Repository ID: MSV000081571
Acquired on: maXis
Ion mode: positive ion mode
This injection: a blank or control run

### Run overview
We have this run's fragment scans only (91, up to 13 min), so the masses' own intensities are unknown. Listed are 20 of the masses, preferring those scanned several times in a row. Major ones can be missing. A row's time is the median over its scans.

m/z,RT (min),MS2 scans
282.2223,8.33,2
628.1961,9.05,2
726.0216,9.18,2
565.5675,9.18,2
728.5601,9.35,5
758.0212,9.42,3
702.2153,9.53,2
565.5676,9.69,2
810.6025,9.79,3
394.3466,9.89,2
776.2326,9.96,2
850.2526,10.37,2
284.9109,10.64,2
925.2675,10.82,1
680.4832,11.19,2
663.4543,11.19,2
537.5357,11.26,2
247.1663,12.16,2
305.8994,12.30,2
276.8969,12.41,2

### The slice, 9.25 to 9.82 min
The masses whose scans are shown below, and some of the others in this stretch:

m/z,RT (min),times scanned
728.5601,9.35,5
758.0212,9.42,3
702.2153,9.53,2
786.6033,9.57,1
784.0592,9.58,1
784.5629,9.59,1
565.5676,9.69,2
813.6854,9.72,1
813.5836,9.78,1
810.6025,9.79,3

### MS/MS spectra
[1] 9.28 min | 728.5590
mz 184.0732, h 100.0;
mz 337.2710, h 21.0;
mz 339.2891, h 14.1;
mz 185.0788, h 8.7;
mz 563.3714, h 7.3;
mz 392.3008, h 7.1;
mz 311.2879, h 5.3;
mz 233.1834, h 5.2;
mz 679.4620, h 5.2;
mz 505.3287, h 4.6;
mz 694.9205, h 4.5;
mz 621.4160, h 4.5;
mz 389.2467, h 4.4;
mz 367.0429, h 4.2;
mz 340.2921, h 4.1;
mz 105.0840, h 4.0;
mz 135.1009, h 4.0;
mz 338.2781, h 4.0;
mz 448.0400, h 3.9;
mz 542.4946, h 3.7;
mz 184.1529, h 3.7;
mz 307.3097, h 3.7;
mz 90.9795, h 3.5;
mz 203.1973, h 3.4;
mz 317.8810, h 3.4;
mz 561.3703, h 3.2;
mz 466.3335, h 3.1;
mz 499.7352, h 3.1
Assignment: Ion formula probably C41H79NO7P+. Class: Glycerophospholipids.
Fragment ions:
505.3287 C26H50O7P+
339.2891 C21H39O3+
184.0732 C5H15NO4P+

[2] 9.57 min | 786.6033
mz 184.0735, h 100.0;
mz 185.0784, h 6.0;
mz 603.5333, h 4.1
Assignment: [M+H]+ of PC 36:2, C44H84NO8P (rule-based lipid annotation). Sum composition; the individual chains are not resolved.
Fragment ions:
603.5333 C39H71O4+ (C5H14NO4P lost)
184.0735 C5H15NO4P+

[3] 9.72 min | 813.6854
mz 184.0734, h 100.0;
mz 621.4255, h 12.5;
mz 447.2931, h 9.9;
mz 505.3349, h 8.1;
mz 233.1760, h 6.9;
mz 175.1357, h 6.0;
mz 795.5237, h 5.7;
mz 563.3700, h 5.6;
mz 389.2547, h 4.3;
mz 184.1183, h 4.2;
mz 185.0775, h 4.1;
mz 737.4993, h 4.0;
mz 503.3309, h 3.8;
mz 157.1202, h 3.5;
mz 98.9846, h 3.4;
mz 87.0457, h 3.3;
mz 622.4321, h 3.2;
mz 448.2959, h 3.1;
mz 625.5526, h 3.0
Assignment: sphingomyelin; SM 42:2;O2; C47H93N2O6P; [M+H]+. Only the total of carbons and double bonds is known.
Fragment ions:
389.2547 C19H38N2O4P+
184.0734 C5H15NO4P+

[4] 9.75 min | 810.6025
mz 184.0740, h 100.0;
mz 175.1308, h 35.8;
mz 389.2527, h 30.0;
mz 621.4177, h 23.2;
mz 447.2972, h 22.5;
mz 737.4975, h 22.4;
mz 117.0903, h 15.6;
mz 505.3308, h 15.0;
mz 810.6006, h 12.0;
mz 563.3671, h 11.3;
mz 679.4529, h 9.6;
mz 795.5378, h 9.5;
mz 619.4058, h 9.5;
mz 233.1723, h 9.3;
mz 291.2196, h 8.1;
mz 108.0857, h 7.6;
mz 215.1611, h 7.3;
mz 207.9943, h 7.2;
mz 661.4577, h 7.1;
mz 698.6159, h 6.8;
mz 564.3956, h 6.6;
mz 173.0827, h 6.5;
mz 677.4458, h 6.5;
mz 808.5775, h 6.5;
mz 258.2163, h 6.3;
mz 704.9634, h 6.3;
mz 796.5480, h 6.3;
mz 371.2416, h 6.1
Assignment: Lipid: PC 38:4 (C46H84NO8P, [M+H]+).
Fragment ions:
810.6006 C46H85NO8P+ precursor
621.4177 C35H60NO6P+•
184.0740 C5H15NO4P+
117.0903 C6H13O2+

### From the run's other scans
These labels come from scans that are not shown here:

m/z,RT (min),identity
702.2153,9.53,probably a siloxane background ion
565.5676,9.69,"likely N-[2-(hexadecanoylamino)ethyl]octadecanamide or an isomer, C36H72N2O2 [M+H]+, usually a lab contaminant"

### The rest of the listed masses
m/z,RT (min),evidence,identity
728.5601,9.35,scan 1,tentatively C41H79NO7P+
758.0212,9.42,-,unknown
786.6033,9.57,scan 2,"PC 36:2, C44H84NO8P [M+H]+"
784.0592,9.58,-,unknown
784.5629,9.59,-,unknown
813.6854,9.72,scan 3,"SM 42:2;O2, C47H93N2O6P [M+H]+"
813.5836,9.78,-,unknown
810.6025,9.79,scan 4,"PC 38:4, C46H84NO8P [M+H]+"